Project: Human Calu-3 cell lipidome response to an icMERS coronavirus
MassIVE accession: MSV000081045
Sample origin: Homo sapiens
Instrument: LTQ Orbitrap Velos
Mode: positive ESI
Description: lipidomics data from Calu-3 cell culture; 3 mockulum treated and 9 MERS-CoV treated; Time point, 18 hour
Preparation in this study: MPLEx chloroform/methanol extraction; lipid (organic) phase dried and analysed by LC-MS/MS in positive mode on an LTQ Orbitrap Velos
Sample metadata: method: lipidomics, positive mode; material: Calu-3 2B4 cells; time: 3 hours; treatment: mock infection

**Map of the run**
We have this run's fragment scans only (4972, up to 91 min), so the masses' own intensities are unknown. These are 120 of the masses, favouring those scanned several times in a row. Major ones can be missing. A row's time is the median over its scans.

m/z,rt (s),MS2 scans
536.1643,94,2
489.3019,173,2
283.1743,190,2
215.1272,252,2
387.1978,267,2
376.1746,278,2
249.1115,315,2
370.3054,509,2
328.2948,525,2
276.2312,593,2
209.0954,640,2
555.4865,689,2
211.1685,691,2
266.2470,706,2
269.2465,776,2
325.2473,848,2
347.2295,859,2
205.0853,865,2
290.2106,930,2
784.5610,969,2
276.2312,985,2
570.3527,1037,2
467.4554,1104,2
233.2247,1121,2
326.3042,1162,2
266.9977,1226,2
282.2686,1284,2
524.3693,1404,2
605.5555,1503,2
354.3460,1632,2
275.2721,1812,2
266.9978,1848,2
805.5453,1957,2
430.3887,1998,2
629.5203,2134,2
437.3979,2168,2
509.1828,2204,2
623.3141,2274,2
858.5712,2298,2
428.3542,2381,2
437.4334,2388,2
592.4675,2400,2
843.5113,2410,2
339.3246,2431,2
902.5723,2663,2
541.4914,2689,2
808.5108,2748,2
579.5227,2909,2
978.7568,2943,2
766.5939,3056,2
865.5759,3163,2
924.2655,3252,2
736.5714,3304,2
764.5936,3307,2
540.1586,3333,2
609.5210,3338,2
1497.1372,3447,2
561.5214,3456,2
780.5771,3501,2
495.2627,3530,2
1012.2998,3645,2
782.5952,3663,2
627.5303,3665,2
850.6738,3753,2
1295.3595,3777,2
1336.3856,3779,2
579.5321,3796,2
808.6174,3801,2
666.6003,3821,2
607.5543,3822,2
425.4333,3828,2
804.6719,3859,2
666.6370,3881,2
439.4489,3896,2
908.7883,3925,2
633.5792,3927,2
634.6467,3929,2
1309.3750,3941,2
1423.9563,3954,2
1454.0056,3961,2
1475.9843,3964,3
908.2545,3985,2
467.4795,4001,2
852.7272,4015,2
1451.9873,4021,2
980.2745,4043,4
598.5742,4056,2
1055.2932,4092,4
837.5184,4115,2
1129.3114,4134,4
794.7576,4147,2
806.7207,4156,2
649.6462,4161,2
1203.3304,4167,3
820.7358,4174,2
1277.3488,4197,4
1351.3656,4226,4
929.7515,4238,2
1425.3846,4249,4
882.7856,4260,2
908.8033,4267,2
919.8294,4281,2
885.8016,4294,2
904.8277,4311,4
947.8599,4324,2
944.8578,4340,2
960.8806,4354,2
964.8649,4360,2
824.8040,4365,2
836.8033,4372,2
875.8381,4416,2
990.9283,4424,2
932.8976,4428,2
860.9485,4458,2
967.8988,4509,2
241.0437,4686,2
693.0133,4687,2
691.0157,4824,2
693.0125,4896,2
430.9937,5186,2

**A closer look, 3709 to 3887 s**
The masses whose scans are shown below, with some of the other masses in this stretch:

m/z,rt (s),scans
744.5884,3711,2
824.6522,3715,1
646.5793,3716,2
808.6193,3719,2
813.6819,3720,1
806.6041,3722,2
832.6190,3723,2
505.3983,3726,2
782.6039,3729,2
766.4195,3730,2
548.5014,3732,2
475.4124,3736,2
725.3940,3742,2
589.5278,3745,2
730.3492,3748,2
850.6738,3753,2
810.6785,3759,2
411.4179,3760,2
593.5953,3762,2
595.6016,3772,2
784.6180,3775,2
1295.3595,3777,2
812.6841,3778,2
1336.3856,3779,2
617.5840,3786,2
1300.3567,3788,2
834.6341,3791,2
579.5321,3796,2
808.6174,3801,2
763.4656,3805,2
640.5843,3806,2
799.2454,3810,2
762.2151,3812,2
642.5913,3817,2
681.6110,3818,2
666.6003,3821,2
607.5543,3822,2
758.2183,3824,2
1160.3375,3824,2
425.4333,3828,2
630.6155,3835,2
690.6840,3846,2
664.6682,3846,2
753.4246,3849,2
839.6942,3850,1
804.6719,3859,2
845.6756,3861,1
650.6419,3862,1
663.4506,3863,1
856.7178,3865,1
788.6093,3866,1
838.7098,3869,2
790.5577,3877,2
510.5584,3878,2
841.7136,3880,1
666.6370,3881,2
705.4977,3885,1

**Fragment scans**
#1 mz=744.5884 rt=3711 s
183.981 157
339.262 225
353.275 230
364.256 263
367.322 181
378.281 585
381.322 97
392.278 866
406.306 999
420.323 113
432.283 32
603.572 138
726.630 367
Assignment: Best ion formula, uncertain: C42H83NO7P+. (p = 0.70).
Peak formulas, by exact mass:
  367.322: C23H43O3+
  378.281: C26H36NO+
  392.278: C23H38NO4+
  406.306: C21H45NO4P+
  420.323: C22H47NO4P+
  603.572: C40H75O3+

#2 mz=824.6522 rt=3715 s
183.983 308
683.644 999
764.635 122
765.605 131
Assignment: Best ion formula, uncertain: C48H91NO7P+. A better scan would help confirm this. (p = 0.61).
Peak formulas, by exact mass:
  683.644: C43H88O3P+
  764.635: C46H87NO5P+ (loss of C2H4O2)
  765.605: C45H84NO6P+•

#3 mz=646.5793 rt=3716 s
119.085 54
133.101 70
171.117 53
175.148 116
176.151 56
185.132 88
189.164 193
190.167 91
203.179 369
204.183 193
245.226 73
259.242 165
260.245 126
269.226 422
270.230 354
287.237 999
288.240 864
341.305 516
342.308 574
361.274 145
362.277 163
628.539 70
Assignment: Low-mass fragments fit 171.117 C13H15+, 133.101 C10H13+, 119.085 C9H11+.

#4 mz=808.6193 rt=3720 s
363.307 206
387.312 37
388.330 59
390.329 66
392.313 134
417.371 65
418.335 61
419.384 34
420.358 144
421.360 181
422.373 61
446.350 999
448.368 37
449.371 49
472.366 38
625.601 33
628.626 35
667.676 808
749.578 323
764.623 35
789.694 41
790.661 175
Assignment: The ion is C47H87NO7P+. A better scan would help confirm this.

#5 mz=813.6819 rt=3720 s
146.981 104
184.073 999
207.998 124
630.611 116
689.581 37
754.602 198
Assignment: Likely formula C47H93N2O6P ([M+H]+, ion C47H94N2O6P+). (p = 0.77). Class: Sphingolipids. A better scan would help confirm this.
Peak formulas, by exact mass:
  184.073: C5H15NO4P+

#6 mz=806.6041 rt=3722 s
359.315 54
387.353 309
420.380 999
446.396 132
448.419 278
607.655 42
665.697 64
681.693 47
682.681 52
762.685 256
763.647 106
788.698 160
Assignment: Best ion formula, uncertain: C47H85NO7P+. A better scan would help confirm this.

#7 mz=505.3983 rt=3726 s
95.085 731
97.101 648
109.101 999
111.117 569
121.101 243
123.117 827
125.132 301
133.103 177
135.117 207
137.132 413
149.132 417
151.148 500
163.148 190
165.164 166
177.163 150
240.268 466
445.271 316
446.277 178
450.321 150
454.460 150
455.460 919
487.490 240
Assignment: Best ion formula, uncertain: C30H53N2O4+. A better scan would help confirm this. (p = 0.72).
Peak formulas, by exact mass:
  95.085: C7H11+
  97.101: C7H13+
  109.101: C8H13+
  111.117: C8H15+
  121.101: C9H13+
  123.117: C9H15+
  125.132: C9H17+
  135.117: C10H15+
  137.132: C10H17+
  149.132: C11H17+
  151.148: C11H19+
  163.148: C12H19+
  165.164: C12H21+
  177.163: C13H21+
  240.268: C16H34N+

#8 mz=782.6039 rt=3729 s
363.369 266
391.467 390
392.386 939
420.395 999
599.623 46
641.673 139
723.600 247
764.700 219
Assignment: The ion is C45H85NO7P+. A better scan would help confirm this.

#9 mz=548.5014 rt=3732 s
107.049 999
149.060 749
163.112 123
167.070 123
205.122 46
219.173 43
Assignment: [M+NH4]+ of C35H62O3; probably Irganox 1076, CCCCCCCCCCCCCCCCCCOC(=O)CCc1cc(C(C)(C)C)c(O)c(C(C)(C)C)c1 or a near isomer. (p = 0.82). Class: Fatty Acyls.
Peak formulas, by exact mass:
  107.049: C7H7O+
  149.060: C9H9O2+
  163.112: C11H15O+
  167.070: C9H11O3+
  205.122: C13H17O2+

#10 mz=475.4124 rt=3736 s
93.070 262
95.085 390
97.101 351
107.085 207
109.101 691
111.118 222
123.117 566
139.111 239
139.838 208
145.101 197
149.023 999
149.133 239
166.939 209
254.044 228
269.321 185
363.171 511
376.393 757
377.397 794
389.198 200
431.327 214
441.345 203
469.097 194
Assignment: Best ion formula, uncertain: C31H55O3+.

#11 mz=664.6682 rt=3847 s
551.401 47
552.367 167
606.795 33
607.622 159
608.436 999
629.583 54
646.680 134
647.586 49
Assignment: Likely inorganic or metal-containing ion. A better scan would help confirm this. (p = 0.78)

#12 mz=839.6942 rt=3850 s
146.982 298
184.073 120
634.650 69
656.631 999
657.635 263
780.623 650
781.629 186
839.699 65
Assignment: Likely formula C47H97N2O6P ([M+Na]+, ion C47H97N2NaO6P+). (p = 0.76). Class: Sphingolipids.
Peak formulas, by exact mass:
  146.982: C2H5NaO4P+
  634.650: C42H84NO2+
  656.631: C42H83NNaO2+
  780.623: C44H88NNaO6P+ (loss of C3H9N)
  839.699: C47H97N2NaO6P+ (precursor)

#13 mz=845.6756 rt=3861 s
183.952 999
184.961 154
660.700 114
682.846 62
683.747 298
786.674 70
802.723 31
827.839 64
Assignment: Best ion formula, uncertain: C48H95NO8P+. The selected precursor is its M+1 isotope peak.

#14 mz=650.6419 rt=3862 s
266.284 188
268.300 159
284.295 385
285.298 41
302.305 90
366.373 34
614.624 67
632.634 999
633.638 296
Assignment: A weak lead: Cer 42:1;O2, C42H83NO3, [M+H]+. (p = 0.66).
Peak formulas, by exact mass:
  266.284: C18H36N+
  268.300: C18H38N+
  284.295: C18H38NO+
  302.305: C18H40NO2+
  614.624: C42H80NO+ (loss of 2 H2O)
  632.634: C42H82NO2+ (loss of H2O)

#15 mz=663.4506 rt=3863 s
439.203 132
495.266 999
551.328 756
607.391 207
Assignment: [M+H]+ of C42H63O4P; probably Tris(2,4-di-tert-butylphenyl)phosphate, CC(C)(C)c1ccc(OP(=O)(Oc2ccc(C(C)(C)C)cc2C(C)(C)C)Oc2ccc(C(C)(C)C)cc2C(C)(C)C)c(C(C)(C)C)c1 or a near isomer. (p = 0.75). Class: Organic phosphoric acids and derivatives.
Structure candidates for C42H63O4P [M+H]+, most likely first:
  Tris(2,4-di-tert-butylphenyl)phosphate, CC(C)(C)c1ccc(OP(=O)(Oc2ccc(C(C)(C)C)cc2C(C)(C)C)Oc2ccc(C(C)(C)C)cc2C(C)(C)C)c(C(C)(C)C)c1: 0.40
  tris(3,5-ditert-butylphenyl) phosphate, CC(C)(C)c1cc(OP(=O)(Oc2cc(C(C)(C)C)cc(C(C)(C)C)c2)Oc2cc(C(C)(C)C)cc(C(C)(C)C)c2)cc(C(C)(C)C)c1: 0.04
  something else: 0.56
Peak formulas, by exact mass:
  439.203: C26H32O4P+
  495.266: C30H40O4P+
  551.328: C34H48O4P+
  607.391: C38H56O4P+ (loss of C4H8)

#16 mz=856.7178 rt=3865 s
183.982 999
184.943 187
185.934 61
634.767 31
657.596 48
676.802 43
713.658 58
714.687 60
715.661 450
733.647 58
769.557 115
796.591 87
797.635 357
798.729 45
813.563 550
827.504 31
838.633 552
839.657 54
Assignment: Best ion formula, uncertain: C50H98NO9+. A better scan would help confirm this. Some main peaks are unassigned, so the spectrum may be mixed.

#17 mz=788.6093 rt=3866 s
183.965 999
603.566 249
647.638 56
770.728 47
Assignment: Best ion formula, uncertain: C44H87NO8P+. (p = 0.70). Class: Glycerophospholipids. A better scan would help confirm this.
Peak formulas, by exact mass:
  183.965: C2H3NO7P+

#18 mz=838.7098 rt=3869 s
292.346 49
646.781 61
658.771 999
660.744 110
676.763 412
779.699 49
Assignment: The ion is C50H96NO8+. A better scan would help confirm this. Some main peaks are unassigned, so the spectrum may be mixed.

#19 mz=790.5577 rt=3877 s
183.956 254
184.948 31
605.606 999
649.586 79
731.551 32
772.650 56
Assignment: The ion is C42H81NO10P+. A better scan would help confirm this.

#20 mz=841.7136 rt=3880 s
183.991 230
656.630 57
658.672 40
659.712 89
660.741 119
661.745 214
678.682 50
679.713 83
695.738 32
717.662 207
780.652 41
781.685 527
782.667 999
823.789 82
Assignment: Probably SM 44:2;O2, C49H97N2O6P, as [M+H]+. A better scan would help confirm this. (p = 0.87).
Peak formulas, by exact mass:
  183.991: C7H5O4P+•
  660.741: C46H94N+
  717.662: C42H90N2O4P+
  781.685: C48H94O5P+ (loss of CH4N2O)

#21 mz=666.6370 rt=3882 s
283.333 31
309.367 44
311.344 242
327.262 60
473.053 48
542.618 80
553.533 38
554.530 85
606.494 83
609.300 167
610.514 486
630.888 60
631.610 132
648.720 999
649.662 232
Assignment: Best ion formula, uncertain: C42H84NO4+. Some main peaks are unassigned, so the spectrum may be mixed.

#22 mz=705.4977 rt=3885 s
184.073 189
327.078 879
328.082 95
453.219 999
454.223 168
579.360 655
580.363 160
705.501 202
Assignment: Best ion formula, uncertain: C45H70O4P+. (p = 0.67).
Structure candidates for C45H69O4P [M+H]+, most likely first:
  tris(2-nonylphenyl) phosphate, CCCCCCCCCc1ccccc1OP(=O)(Oc1ccccc1CCCCCCCCC)Oc1ccccc1CCCCCCCCC: 0.09
  tris[2-(7-methyloctyl)phenyl] phosphate, CC(C)CCCCCCc1ccccc1OP(=O)(Oc1ccccc1CCCCCCC(C)C)Oc1ccccc1CCCCCCC(C)C: 0.07
  tris(4-nonylphenyl) phosphate, CCCCCCCCCc1ccc(OP(=O)(Oc2ccc(CCCCCCCCC)cc2)Oc2ccc(CCCCCCCCC)cc2)cc1: 0.07
  CCCCCCC(C)(C)c1ccc(OP(=O)(Oc2ccc(C(C)(C)CCCCCC)cc2)Oc2ccc(C(C)(C)CCCCCC)cc2)cc1 (in silico): 0.04
  something else: 0.73
Peak formulas, by exact mass:
  327.078: C18H16O4P+
  453.219: C27H34O4P+
  579.360: C36H52O4P+
  705.501: C45H70O4P+ (precursor)

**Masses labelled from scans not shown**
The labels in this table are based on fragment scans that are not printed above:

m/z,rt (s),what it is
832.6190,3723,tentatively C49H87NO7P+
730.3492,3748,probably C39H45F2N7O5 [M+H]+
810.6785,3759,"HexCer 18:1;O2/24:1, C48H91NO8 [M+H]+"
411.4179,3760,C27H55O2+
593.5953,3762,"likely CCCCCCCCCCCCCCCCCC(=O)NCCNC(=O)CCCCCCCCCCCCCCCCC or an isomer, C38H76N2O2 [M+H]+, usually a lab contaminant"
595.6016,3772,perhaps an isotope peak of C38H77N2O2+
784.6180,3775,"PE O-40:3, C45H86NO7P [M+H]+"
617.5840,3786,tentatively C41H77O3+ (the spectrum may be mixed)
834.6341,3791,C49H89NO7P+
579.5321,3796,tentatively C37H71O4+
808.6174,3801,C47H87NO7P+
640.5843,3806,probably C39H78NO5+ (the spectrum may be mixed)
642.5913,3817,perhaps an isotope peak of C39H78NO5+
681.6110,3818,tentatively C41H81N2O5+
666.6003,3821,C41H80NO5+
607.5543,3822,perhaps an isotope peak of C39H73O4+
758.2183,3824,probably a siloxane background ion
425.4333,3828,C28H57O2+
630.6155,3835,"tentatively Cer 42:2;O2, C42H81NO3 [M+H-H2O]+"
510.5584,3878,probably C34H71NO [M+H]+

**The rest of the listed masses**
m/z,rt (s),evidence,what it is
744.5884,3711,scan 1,tentatively C42H83NO7P+
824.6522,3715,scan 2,tentatively C48H91NO7P+
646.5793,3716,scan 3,unknown
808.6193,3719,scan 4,probably C47H87NO7P+
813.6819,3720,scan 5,probably C47H93N2O6P [M+H]+
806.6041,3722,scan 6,tentatively C47H85NO7P+
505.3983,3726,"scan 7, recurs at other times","tentatively C30H53N2O4+ (perhaps background, or a peak's tail)"
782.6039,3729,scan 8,probably C45H85NO7P+
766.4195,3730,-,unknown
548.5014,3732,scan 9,"likely Irganox 1076 or an isomer, C35H62O3 [M+NH4]+, usually a lab contaminant"
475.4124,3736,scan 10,tentatively C31H55O3+
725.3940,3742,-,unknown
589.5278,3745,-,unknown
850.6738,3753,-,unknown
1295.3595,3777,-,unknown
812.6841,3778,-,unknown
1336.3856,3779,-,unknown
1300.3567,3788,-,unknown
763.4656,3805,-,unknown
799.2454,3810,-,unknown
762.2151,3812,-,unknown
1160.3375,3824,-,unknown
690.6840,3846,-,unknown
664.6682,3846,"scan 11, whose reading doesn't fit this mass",unknown
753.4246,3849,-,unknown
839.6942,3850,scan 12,probably C47H97N2O6P [M+Na]+
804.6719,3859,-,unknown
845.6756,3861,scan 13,perhaps an isotope peak of C48H95NO8P+
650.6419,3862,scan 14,"tentatively Cer 42:1;O2, C42H83NO3 [M+H]+"
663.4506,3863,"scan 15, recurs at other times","likely Tris(2,4-di-tert-butylphenyl)phosphate or an isomer, C42H63O4P [M+H]+, usually a lab contaminant (perhaps background, or a peak's tail)"
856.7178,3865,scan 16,tentatively C50H98NO9+ (the spectrum may be mixed)
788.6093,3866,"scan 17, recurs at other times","tentatively C44H87NO8P+ (perhaps background, or a peak's tail)"
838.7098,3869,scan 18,probably C50H96NO8+ (the spectrum may be mixed)
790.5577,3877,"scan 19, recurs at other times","probably C42H81NO10P+ (perhaps background, or a peak's tail)"
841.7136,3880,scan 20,"likely SM 44:2;O2, C49H97N2O6P [M+H]+"
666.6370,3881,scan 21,tentatively C42H84NO4+ (the spectrum may be mixed)
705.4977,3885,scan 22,tentatively C45H70O4P+